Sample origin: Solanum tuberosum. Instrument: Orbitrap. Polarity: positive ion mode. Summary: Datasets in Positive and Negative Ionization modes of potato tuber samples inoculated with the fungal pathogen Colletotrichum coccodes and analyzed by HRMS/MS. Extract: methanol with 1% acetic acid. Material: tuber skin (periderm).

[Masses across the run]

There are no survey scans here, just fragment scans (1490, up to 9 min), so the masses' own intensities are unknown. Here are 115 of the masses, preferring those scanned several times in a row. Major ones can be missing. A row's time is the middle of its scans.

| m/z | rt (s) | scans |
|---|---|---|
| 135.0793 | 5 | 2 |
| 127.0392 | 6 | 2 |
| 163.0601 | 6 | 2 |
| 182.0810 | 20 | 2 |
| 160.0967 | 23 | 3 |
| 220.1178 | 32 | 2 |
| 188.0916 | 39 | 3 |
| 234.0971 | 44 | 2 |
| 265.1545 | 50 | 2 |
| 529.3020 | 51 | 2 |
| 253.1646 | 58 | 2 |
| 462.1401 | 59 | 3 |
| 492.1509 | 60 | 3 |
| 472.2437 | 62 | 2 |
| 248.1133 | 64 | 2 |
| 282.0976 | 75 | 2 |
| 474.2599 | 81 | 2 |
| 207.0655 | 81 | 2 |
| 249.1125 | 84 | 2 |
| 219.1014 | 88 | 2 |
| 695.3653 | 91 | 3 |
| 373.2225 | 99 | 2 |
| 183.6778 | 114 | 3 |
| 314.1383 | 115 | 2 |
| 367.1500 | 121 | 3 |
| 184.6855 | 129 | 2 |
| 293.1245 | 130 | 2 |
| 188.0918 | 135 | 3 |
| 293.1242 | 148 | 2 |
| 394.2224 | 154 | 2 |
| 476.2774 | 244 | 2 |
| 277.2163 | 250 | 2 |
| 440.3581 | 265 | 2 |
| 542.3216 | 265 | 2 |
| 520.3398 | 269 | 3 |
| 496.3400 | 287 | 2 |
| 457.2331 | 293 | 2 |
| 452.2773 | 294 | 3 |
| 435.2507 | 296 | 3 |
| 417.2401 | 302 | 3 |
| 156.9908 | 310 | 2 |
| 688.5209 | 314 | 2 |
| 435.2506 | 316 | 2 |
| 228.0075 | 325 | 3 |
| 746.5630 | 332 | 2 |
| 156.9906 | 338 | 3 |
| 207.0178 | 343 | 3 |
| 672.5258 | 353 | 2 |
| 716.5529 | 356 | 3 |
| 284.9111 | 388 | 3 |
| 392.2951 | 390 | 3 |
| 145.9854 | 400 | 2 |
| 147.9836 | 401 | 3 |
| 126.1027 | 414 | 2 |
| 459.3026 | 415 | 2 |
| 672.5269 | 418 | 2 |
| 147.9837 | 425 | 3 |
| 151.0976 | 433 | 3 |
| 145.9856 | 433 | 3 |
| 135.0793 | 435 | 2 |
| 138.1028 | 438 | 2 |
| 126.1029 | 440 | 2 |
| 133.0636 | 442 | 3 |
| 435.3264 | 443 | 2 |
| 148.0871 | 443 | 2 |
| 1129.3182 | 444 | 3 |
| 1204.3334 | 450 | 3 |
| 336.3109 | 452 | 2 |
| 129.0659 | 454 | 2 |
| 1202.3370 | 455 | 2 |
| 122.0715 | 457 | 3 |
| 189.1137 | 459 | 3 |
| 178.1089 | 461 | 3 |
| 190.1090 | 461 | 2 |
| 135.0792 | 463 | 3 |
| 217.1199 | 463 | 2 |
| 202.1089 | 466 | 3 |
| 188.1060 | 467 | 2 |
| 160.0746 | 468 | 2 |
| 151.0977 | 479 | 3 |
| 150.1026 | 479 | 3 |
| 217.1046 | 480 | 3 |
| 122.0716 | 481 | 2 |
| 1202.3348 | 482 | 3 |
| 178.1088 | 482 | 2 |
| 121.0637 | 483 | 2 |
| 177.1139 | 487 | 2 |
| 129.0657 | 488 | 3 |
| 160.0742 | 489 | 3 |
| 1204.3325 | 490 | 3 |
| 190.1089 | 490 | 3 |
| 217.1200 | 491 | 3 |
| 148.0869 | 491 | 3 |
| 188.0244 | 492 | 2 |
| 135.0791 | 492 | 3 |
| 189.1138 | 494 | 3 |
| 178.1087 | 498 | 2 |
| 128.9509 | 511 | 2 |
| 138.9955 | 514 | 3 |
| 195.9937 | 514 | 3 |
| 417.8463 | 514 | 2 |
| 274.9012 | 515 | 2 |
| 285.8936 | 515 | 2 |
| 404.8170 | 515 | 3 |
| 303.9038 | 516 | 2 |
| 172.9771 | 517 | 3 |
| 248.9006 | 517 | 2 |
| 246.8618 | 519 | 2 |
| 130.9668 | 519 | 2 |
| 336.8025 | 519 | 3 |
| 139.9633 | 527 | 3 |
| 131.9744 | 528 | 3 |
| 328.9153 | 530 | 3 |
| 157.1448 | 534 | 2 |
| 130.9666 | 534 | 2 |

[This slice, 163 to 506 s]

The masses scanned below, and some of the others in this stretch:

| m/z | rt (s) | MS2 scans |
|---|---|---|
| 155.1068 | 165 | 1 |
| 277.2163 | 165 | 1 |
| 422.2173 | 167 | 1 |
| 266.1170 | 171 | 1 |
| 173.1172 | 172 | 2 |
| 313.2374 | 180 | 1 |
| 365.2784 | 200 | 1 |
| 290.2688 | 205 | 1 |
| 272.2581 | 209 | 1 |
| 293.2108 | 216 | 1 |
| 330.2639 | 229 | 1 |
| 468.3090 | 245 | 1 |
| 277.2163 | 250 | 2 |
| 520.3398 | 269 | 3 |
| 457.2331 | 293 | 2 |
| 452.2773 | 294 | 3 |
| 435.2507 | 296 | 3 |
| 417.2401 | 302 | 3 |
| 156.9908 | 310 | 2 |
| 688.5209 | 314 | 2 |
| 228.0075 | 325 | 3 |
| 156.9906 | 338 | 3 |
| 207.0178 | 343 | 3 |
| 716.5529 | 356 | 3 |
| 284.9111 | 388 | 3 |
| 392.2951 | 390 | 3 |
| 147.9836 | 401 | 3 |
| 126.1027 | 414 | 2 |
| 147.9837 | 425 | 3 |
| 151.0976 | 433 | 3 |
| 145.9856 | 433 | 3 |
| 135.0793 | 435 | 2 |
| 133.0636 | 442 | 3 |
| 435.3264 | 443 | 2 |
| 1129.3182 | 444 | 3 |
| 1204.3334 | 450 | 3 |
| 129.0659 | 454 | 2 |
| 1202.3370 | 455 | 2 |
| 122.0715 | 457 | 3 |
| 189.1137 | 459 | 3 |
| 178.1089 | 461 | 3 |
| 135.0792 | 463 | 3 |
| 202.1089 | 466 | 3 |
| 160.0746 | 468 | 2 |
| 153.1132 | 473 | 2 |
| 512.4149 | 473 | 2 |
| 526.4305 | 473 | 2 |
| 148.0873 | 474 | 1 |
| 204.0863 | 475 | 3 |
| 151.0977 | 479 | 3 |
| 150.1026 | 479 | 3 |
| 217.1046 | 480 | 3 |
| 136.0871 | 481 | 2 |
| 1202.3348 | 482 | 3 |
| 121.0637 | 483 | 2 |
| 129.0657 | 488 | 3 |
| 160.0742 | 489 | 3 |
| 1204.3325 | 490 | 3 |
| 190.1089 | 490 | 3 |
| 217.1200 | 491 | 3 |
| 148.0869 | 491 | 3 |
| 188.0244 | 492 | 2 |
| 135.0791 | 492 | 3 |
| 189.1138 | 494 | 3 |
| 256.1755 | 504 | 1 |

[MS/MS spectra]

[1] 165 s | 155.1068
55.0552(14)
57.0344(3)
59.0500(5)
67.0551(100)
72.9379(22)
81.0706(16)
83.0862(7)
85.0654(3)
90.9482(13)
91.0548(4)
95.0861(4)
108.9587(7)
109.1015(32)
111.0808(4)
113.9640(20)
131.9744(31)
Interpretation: Ion C9H15O2+, likely [M+H]+ of C9H14O2; structure open.
Peak assignments: m/z 55.0552 C4H7+; m/z 59.0500 C3H7O+ (loss of C6H8O); m/z 67.0551 C5H7+ (loss of C4H8O2); m/z 81.0706 C6H9+ (loss of C3H6O2); m/z 83.0862 C6H11+ (loss of C3H4O2); m/z 91.0548 C7H7+; m/z 109.1015 C8H13+ (loss of CH2O2)

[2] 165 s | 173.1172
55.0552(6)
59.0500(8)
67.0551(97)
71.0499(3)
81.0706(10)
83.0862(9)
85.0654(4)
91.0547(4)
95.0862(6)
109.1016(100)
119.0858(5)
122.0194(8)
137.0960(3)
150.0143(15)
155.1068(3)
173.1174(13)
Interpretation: Ion formula C9H17O3+; adduct and structure open.
Peak assignments: m/z 55.0552 C4H7+; m/z 59.0500 C3H7O+; m/z 67.0551 C5H7+; m/z 81.0706 C6H9+ (loss of C3H8O3); m/z 83.0862 C6H11+ (loss of C3H6O3); m/z 95.0862 C7H11+ (loss of C2H6O3); m/z 109.1016 C8H13+ (loss of CH2O2 + H2O); m/z 119.0858 C9H11+ (loss of 3 H2O); m/z 173.1174 C9H17O3+ (precursor)

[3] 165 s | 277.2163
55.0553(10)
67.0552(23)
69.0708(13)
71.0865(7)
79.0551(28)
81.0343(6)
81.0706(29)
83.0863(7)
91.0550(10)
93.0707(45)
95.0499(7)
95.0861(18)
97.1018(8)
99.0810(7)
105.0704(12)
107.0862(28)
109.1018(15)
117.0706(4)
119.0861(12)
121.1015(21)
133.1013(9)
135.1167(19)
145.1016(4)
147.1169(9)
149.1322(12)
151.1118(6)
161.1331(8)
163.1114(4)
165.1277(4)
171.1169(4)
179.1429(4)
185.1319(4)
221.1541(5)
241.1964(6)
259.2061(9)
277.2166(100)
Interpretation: Ion formula C18H29O2+; adduct and structure open.
Peak assignments: m/z 55.0553 C4H7+; m/z 67.0552 C5H7+; m/z 69.0708 C5H9+; m/z 71.0865 C5H11+; m/z 79.0551 C6H7+; m/z 81.0343 C5H5O+; m/z 81.0706 C6H9+; m/z 83.0863 C6H11+; m/z 91.0550 C7H7+; m/z 93.0707 C7H9+; m/z 95.0499 C6H7O+; m/z 95.0861 C7H11+; m/z 97.1018 C7H13+; m/z 99.0810 C6H11O+; m/z 105.0704 C8H9+; m/z 107.0862 C8H11+; m/z 109.1018 C8H13+; m/z 117.0706 C9H9+; m/z 119.0861 C9H11+; m/z 121.1015 C9H13+; m/z 133.1013 C10H13+; m/z 135.1167 C10H15+; m/z 145.1016 C11H13+; m/z 147.1169 C11H15+; m/z 149.1322 C11H17+; m/z 151.1118 C10H15O+; m/z 161.1331 C12H17+; m/z 163.1114 C11H15O+; m/z 165.1277 C11H17O+; m/z 179.1429 C12H19O+ (loss of C6H10O); m/z 221.1541 C14H21O2+ (loss of C4H8); m/z 241.1964 C18H25+ (loss of 2 H2O); m/z 259.2061 C18H27O+ (loss of H2O); m/z 277.2166 C18H29O2+ (precursor)

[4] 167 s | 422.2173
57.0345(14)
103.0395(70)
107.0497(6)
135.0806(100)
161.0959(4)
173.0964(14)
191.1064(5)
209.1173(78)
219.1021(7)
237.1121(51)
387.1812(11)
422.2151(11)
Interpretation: Ion C22H32NO7+, likely [M+NH4]+ of C22H28O7; structure open. Class: Benzene and substituted derivatives.
Chance of each structure for C22H28O7 [M+NH4]+: CC(C)(c1ccc(OCC(O)CO)cc1)c1ccc(OCC(O)COC=O)cc1 (in silico), p=0.19; CC(C)(c1ccc(OCC(O)CO)cc1)c1ccc(OCC(CO)OC=O)cc1 (in silico), p=0.03; none of these, p=0.78
Peak assignments: m/z 57.0345 C3H5O+; m/z 103.0395 C4H7O3+; m/z 107.0497 C7H7O+; m/z 135.0806 C9H11O+; m/z 173.0964 C12H13O+; m/z 191.1064 C12H15O2+; m/z 209.1173 C12H17O3+; m/z 219.1021 C13H15O3+; m/z 237.1121 C13H17O4+; m/z 387.1812 C22H27O6+ (loss of H2O + NH3); m/z 422.2151 C22H32NO7+ (precursor)

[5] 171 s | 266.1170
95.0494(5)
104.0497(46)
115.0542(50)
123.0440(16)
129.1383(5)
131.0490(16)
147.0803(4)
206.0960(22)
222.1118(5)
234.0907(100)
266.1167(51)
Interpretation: Ion formula C17H16NO2+; adduct and structure open.
Peak assignments: m/z 95.0494 C6H7O+; m/z 104.0497 C7H6N+; m/z 115.0542 C9H7+; m/z 123.0440 C7H7O2+; m/z 131.0490 C9H7O+; m/z 206.0960 C15H12N+ (loss of C2H4O2); m/z 234.0907 C16H12NO+ (loss of CH4O); m/z 266.1167 C17H16NO2+ (precursor)

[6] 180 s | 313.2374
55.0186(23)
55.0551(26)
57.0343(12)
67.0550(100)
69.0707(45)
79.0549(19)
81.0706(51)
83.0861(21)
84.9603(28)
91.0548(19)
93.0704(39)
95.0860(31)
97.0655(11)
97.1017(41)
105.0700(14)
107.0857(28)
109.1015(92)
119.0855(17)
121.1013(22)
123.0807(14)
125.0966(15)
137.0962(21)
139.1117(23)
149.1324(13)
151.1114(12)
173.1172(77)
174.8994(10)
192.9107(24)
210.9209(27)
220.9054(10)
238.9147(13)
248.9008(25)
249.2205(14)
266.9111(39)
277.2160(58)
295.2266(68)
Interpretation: Ion formula C18H33O4+; adduct and structure open.
Peak assignments: m/z 55.0186 C3H3O+; m/z 55.0551 C4H7+; m/z 57.0343 C3H5O+; m/z 67.0550 C5H7+; m/z 69.0707 C5H9+; m/z 79.0549 C6H7+; m/z 81.0706 C6H9+; m/z 83.0861 C6H11+; m/z 91.0548 C7H7+; m/z 93.0704 C7H9+; m/z 95.0860 C7H11+; m/z 97.0655 C6H9O+; m/z 97.1017 C7H13+; m/z 105.0700 C8H9+; m/z 107.0857 C8H11+; m/z 109.1015 C8H13+; m/z 119.0855 C9H11+; m/z 121.1013 C9H13+; m/z 123.0807 C8H11O+; m/z 125.0966 C8H13O+; m/z 137.0962 C9H13O+; m/z 139.1117 C9H15O+; m/z 149.1324 C11H17+; m/z 151.1114 C10H15O+; m/z 173.1172 C9H17O3+; m/z 249.2205 C17H29O+ (loss of CH2O2 + H2O); m/z 277.2160 C18H29O2+ (loss of 2 H2O); m/z 295.2266 C18H31O3+ (loss of H2O)

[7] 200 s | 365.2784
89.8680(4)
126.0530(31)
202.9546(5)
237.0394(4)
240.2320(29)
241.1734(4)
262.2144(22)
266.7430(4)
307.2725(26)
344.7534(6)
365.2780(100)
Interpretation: Lauramidopropyl betaine, CCCCCCCCCCCC(=O)NCCC[N+](C)(C)CC(=O)[O-] or a close isomer (C19H38N2O3, [M+Na]+). Class: Carboxylic acids and derivatives.
Peak assignments: m/z 126.0530 C4H9NNaO2+; m/z 240.2320 C15H30NO+; m/z 262.2144 C15H29NNaO+; m/z 307.2725 C17H36N2NaO+ (loss of C2H2O2); m/z 365.2780 C19H38N2NaO3+ (precursor)

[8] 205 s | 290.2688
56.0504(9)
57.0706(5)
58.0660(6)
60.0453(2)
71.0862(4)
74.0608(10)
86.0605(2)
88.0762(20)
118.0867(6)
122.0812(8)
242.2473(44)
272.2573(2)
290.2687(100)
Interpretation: Ion formula C16H36NO3+; adduct and structure open. Class: Organonitrogen compounds.
Peak assignments: m/z 56.0504 C3H6N+; m/z 57.0706 C4H9+; m/z 58.0660 C3H8N+; m/z 60.0453 C2H6NO+; m/z 71.0862 C5H11+; m/z 74.0608 C3H8NO+; m/z 88.0762 C4H10NO+; m/z 118.0867 C5H12NO2+; m/z 122.0812 C4H12NO3+; m/z 242.2473 C15H32NO+ (loss of CH4O2); m/z 290.2687 C16H36NO3+ (precursor)

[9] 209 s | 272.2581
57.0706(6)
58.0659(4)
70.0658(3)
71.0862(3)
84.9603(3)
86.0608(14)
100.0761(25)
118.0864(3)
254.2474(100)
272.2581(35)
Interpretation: Ion C16H34NO2+, likely [M+H]+ of C16H33NO2; structure open.
Chance of each structure for C16H33NO2 [M+H]+: CCCCCCCCCCCCN1CCOC(O)C1 (in silico), p=0.11; none of these, p=0.89
Peak assignments: m/z 57.0706 C4H9+; m/z 58.0659 C3H8N+; m/z 86.0608 C4H8NO+; m/z 100.0761 C5H10NO+; m/z 254.2474 C16H32NO+ (loss of H2O); m/z 272.2581 C16H34NO2+ (precursor)

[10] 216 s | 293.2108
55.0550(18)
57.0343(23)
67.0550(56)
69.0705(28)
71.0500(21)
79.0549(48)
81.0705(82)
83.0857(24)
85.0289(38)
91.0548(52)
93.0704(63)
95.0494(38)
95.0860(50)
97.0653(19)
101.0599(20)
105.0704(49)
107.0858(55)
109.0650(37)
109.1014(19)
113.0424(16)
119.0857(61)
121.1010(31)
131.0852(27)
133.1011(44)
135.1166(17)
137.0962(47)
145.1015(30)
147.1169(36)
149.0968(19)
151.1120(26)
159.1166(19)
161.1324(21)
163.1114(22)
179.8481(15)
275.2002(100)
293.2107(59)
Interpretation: Ion formula C18H29O3+; adduct and structure open. Class: Fatty Acyls.
Peak assignments: m/z 55.0550 C4H7+; m/z 57.0343 C3H5O+; m/z 67.0550 C5H7+; m/z 69.0705 C5H9+; m/z 71.0500 C4H7O+; m/z 79.0549 C6H7+; m/z 81.0705 C6H9+; m/z 83.0857 C6H11+; m/z 85.0289 C4H5O2+; m/z 91.0548 C7H7+; m/z 93.0704 C7H9+; m/z 95.0494 C6H7O+; m/z 95.0860 C7H11+; m/z 97.0653 C6H9O+; m/z 101.0599 C5H9O2+; m/z 105.0704 C8H9+; m/z 107.0858 C8H11+; m/z 109.0650 C7H9O+; m/z 109.1014 C8H13+; m/z 119.0857 C9H11+; m/z 121.1010 C9H13+; m/z 131.0852 C10H11+; m/z 133.1011 C10H13+; m/z 135.1166 C10H15+; m/z 137.0962 C9H13O+; m/z 145.1015 C11H13+; m/z 147.1169 C11H15+; m/z 149.0968 C10H13O+; m/z 151.1120 C10H15O+; m/z 159.1166 C12H15+; m/z 161.1324 C12H17+; m/z 163.1114 C11H15O+; m/z 275.2002 C18H27O2+ (loss of H2O); m/z 293.2107 C18H29O3+ (precursor)

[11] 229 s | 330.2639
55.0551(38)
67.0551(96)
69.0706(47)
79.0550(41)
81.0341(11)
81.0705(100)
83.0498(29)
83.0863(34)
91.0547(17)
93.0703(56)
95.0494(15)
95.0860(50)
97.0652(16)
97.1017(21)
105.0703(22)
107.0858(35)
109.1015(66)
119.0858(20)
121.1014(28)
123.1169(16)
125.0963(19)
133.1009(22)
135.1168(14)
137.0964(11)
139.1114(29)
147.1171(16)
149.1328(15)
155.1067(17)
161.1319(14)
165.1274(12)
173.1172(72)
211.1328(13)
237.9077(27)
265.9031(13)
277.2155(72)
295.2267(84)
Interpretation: Ion C18H36NO4+, likely [M+NH4]+ of C18H32O4; structure open.
Peak assignments: m/z 55.0551 C4H7+; m/z 67.0551 C5H7+; m/z 69.0706 C5H9+; m/z 79.0550 C6H7+; m/z 81.0341 C5H5O+; m/z 81.0705 C6H9+; m/z 83.0498 C5H7O+; m/z 83.0863 C6H11+; m/z 91.0547 C7H7+; m/z 93.0703 C7H9+; m/z 95.0494 C6H7O+; m/z 95.0860 C7H11+; m/z 97.0652 C6H9O+; m/z 97.1017 C7H13+; m/z 105.0703 C8H9+; m/z 107.0858 C8H11+; m/z 109.1015 C8H13+; m/z 119.0858 C9H11+; m/z 121.1014 C9H13+; m/z 123.1169 C9H15+; m/z 125.0963 C8H13O+; m/z 133.1009 C10H13+; m/z 135.1168 C10H15+; m/z 137.0964 C9H13O+; m/z 139.1114 C9H15O+; m/z 147.1171 C11H15+; m/z 149.1328 C11H17+; m/z 155.1067 C9H15O2+; m/z 161.1319 C12H17+; m/z 165.1274 C11H17O+; m/z 173.1172 C9H17O3+; m/z 277.2155 C18H29O2+ (loss of 2 H2O + NH3); m/z 295.2267 C18H31O3+ (loss of H2O + NH3)

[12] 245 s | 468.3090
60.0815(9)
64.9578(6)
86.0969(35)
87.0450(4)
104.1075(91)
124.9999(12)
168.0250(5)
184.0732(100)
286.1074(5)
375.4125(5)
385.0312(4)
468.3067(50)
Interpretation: Lipid: LPC 14:0 (C22H46NO7P, [M+H]+).
Peak assignments: m/z 60.0815 C3H10N+; m/z 86.0969 C5H12N+; m/z 87.0450 C4H7O2+; m/z 104.1075 C5H14NO+; m/z 124.9999 C2H6O4P+; m/z 184.0732 C5H15NO4P+; m/z 468.3067 C22H47NO7P+ (precursor)

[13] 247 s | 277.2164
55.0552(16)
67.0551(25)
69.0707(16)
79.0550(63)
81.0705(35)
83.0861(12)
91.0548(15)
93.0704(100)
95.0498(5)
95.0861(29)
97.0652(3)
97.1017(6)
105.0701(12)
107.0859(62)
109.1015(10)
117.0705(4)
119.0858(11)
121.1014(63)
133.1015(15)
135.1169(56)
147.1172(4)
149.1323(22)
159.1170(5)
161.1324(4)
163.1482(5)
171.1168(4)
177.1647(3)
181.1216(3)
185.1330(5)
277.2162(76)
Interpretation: Ion formula C18H29O2+; adduct and structure open.
Peak assignments: m/z 55.0552 C4H7+; m/z 67.0551 C5H7+; m/z 69.0707 C5H9+; m/z 79.0550 C6H7+; m/z 81.0705 C6H9+; m/z 83.0861 C6H11+; m/z 91.0548 C7H7+; m/z 93.0704 C7H9+; m/z 95.0498 C6H7O+; m/z 95.0861 C7H11+; m/z 97.1017 C7H13+; m/z 105.0701 C8H9+; m/z 107.0859 C8H11+; m/z 109.1015 C8H13+; m/z 117.0705 C9H9+; m/z 119.0858 C9H11+; m/z 121.1014 C9H13+; m/z 133.1015 C10H13+; m/z 135.1169 C10H15+; m/z 147.1172 C11H15+; m/z 149.1323 C11H17+; m/z 159.1170 C12H15+; m/z 161.1324 C12H17+; m/z 163.1482 C12H19+; m/z 277.2162 C18H29O2+ (precursor)

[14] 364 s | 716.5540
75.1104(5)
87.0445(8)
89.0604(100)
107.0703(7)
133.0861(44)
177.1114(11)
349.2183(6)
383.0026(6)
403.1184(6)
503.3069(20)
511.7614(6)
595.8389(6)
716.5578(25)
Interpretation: Ion C36H78NO12+, likely [M+NH4]+ of C36H74O12; structure open. Class: Organooxygen compounds.
Chance of each structure for C36H74O12 [M+NH4]+: CCCCCCCCCCCCCCOCCOCCOCCOCCOCCOCCOCCOCCOCCOCCOCCO, p=0.46; none of these, p=0.54
Peak assignments: m/z 87.0445 C4H7O2+; m/z 89.0604 C4H9O2+; m/z 107.0703 C4H11O3+; m/z 133.0861 C6H13O3+; m/z 177.1114 C8H17O4+; m/z 349.2183 C24H29O2+; m/z 503.3069 C22H47O12+; m/z 716.5578 C36H78NO12+ (precursor)

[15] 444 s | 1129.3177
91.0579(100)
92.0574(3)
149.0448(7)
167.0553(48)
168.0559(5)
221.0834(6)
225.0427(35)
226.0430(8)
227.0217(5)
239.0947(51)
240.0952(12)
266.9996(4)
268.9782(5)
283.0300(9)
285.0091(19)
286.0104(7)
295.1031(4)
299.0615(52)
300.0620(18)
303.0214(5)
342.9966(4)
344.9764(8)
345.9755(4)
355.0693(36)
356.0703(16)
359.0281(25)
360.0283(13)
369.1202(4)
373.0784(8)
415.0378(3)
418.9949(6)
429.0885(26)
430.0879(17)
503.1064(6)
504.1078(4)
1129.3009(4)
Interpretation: Reads as siloxane background ion.

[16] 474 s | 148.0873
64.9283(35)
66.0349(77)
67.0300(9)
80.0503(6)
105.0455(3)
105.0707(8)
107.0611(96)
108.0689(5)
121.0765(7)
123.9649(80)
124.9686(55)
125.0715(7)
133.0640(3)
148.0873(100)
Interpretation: Ion formula C8H10N3+; adduct and structure open.
Peak assignments: m/z 66.0349 C4H4N+ (loss of C4H6N2); m/z 67.0300 C3H3N2+ (loss of C5H7N); m/z 80.0503 C5H6N+ (loss of C3H4N2); m/z 107.0611 C6H7N2+ (loss of C2H3N); m/z 121.0765 C7H9N2+ (loss of HCN); m/z 148.0873 C8H10N3+ (precursor)

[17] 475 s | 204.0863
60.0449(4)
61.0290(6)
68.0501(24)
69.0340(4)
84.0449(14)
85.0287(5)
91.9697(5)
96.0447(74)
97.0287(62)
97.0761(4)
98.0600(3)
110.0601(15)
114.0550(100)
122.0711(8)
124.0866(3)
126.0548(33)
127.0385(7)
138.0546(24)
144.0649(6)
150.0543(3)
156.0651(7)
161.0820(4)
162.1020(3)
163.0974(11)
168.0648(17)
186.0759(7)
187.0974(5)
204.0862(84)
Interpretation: Ion formula C8H14NO5+; adduct and structure open. Class: Organooxygen compounds.
Peak assignments: m/z 61.0290 C2H5O2+; m/z 68.0501 C4H6N+; m/z 84.0449 C4H6NO+; m/z 85.0287 C4H5O2+; m/z 96.0447 C5H6NO+; m/z 97.0287 C5H5O2+; m/z 110.0601 C6H8NO+ (loss of C2H6O4); m/z 114.0550 C5H8NO2+ (loss of C3H6O3); m/z 126.0548 C6H8NO2+ (loss of C2H6O3); m/z 127.0385 C6H7O3+ (loss of C2H7NO2); m/z 138.0546 C7H8NO2+; m/z 144.0649 C6H10NO3+ (loss of C2H4O2); m/z 156.0651 C7H10NO3+ (loss of CH4O2); m/z 168.0648 C8H10NO3+ (loss of 2 H2O); m/z 186.0759 C8H12NO4+ (loss of H2O); m/z 204.0862 C8H14NO5+ (precursor)

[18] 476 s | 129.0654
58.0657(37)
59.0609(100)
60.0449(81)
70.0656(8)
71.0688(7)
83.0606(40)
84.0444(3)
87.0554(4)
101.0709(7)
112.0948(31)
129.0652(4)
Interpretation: Ion formula C5H9N2O2+; adduct and structure open.
Peak assignments: m/z 58.0657 C3H8N+ (loss of C2HNO2); m/z 59.0609 C2H7N2+ (loss of C3H2O2); m/z 60.0449 C2H6NO+ (loss of C3H3NO); m/z 70.0656 C4H8N+ (loss of CHNO2); m/z 83.0606 C4H7N2+ (loss of CH2O2); m/z 87.0554 C3H7N2O+ (loss of C2H2O); m/z 101.0709 C4H9N2O+ (loss of CO); m/z 129.0652 C5H9N2O2+ (precursor)

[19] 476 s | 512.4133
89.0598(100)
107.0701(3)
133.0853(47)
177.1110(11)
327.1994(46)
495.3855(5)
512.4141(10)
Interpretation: Ion C26H58NO8+, likely [M+NH4]+ of C26H54O8; structure open. Class: Organooxygen compounds.
Peak assignments: m/z 89.0598 C4H9O2+; m/z 133.0853 C6H13O3+; m/z 512.4141 C26H58NO8+ (precursor)

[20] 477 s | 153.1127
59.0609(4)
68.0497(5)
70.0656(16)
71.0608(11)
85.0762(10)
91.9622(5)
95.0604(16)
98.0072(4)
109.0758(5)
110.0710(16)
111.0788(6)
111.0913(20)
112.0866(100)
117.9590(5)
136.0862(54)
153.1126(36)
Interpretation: Tentative composition C7H13N4+.
Peak assignments: m/z 59.0609 C2H7N2+ (loss of C5H6N2); m/z 68.0497 C4H6N+ (loss of C3H7N3); m/z 70.0656 C4H8N+ (loss of C3H5N3); m/z 71.0608 C3H7N2+ (loss of C4H6N2); m/z 85.0762 C4H9N2+ (loss of C3H4N2); m/z 95.0604 C5H7N2+ (loss of C2H6N2); m/z 109.0758 C6H9N2+ (loss of CH4N2); m/z 110.0710 C5H8N3+ (loss of C2H5N); m/z 111.0913 C6H11N2+ (loss of CH2N2); m/z 112.0866 C5H10N3+ (loss of C2H3N); m/z 136.0862 C7H10N3+ (loss of NH3); m/z 153.1126 C7H13N4+ (precursor)

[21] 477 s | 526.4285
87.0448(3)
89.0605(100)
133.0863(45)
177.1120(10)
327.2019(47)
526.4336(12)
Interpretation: Ion C27H60NO8+, likely [M+NH4]+ of C27H56O8; structure open.
Chance of each structure for C27H56O8 [M+NH4]+: CCCCCCCCCCCCCOCCOCCOCCOCCOCCOCCOCCO, p=0.19; CCCCCCCCCCCC(C)OCCOCCOCCOCCOCCOCCOCCO (in silico), p=0.10; none of these, p=0.71
Peak assignments: m/z 327.2019 C14H31O8+; m/z 526.4336 C27H60NO8+ (precursor)

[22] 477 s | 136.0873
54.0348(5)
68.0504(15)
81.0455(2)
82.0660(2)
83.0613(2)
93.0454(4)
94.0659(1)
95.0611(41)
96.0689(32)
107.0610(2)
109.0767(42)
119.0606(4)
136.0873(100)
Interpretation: Ion formula C7H10N3+; adduct and structure open.
Peak assignments: m/z 54.0348 C3H4N+ (loss of C4H6N2); m/z 68.0504 C4H6N+ (loss of C3H4N2); m/z 81.0455 C4H5N2+ (loss of C3H5N); m/z 82.0660 C5H8N+ (loss of C2H2N2); m/z 83.0613 C4H7N2+ (loss of C3H3N); m/z 93.0454 C5H5N2+ (loss of C2H5N); m/z 95.0611 C5H7N2+ (loss of C2H3N); m/z 107.0610 C6H7N2+ (loss of CH3N); m/z 109.0767 C6H9N2+ (loss of HCN); m/z 119.0606 C7H7N2+ (loss of NH3); m/z 136.0873 C7H10N3+ (precursor)

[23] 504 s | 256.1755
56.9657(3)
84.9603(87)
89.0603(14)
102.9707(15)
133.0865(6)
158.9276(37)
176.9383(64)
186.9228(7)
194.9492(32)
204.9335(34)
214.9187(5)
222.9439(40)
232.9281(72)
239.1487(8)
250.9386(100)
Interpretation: Ion formula C10H26NO6+; adduct and structure open. Much of the strong signal is not assigned to this ion.

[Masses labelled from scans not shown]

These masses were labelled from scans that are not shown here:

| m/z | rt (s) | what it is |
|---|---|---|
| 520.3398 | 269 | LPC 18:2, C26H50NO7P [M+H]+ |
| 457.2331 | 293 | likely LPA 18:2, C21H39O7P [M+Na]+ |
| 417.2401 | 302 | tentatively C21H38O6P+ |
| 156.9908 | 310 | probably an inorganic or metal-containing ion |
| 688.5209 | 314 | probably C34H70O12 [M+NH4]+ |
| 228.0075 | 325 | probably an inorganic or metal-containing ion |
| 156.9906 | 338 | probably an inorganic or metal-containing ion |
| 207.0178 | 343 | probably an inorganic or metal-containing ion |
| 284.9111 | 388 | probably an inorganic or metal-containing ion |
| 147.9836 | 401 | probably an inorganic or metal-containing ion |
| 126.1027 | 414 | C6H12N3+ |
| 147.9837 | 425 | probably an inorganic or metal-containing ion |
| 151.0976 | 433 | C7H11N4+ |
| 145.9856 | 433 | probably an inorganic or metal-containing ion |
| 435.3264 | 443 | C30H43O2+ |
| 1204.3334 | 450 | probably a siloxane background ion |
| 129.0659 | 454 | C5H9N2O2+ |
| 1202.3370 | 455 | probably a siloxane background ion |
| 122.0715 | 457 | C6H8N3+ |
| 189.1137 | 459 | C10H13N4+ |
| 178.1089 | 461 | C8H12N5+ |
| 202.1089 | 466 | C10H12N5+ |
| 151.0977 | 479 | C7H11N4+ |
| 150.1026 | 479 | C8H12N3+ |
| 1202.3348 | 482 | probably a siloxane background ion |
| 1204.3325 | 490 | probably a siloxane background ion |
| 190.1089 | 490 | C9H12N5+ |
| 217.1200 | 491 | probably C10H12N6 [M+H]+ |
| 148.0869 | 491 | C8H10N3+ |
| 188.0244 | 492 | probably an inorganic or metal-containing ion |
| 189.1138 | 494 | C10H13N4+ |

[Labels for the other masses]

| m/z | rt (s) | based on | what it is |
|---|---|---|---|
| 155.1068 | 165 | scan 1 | probably C9H14O2 [M+H]+ |
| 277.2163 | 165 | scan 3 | C18H29O2+ |
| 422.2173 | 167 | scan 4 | probably C22H28O7 [M+NH4]+ |
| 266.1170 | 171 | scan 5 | C17H16NO2+ |
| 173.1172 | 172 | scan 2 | C9H17O3+ |
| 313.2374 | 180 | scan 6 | C18H33O4+ |
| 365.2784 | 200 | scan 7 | Lauramidopropyl betaine or an isomer, C19H38N2O3 [M+Na]+, usually a lab contaminant |
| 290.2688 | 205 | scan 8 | C16H36NO3+ |
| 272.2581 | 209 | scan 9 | probably C16H33NO2 [M+H]+ |
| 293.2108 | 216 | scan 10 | C18H29O3+ |
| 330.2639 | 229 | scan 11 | probably C18H32O4 [M+NH4]+ |
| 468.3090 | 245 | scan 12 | LPC 14:0, C22H46NO7P [M+H]+ |
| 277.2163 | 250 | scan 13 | C18H29O2+ |
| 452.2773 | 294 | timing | probably [M+NH4]+ of the molecule that gives 457.2331 (likely LPA 18:2) |
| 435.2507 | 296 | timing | probably [M+H]+ of the molecule that gives 457.2331 (likely LPA 18:2) |
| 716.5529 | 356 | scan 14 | probably C36H74O12 [M+NH4]+ |
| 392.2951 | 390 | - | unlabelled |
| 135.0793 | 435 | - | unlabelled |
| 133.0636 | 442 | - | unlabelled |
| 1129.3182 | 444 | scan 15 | probably a siloxane background ion |
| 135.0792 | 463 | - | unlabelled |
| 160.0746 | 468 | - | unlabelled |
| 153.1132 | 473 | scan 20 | tentatively C7H13N4+ |
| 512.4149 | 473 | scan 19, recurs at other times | probably C26H54O8 [M+NH4]+ (perhaps background, or a peak's tail) |
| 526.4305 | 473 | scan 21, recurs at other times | probably C27H56O8 [M+NH4]+ (perhaps background, or a peak's tail) |
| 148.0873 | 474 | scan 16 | C8H10N3+ |
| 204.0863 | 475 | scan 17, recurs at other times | C8H14NO5+ (perhaps background, or a peak's tail) |
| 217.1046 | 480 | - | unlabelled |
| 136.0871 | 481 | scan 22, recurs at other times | C7H10N3+ (perhaps background, or a peak's tail) |
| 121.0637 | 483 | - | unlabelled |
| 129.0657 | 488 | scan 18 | C5H9N2O2+ |
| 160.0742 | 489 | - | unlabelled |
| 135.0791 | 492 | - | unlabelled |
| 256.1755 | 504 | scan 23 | probably C10H26NO6+ (the spectrum may be mixed) |

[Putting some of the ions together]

- At 293 s, 3 masses probably come from one molecule, likely LPA 18:2 (C21H39O7P): 457.2331 [M+Na]+, 435.2507 [M+H]+ and 452.2773 [M+NH4]+.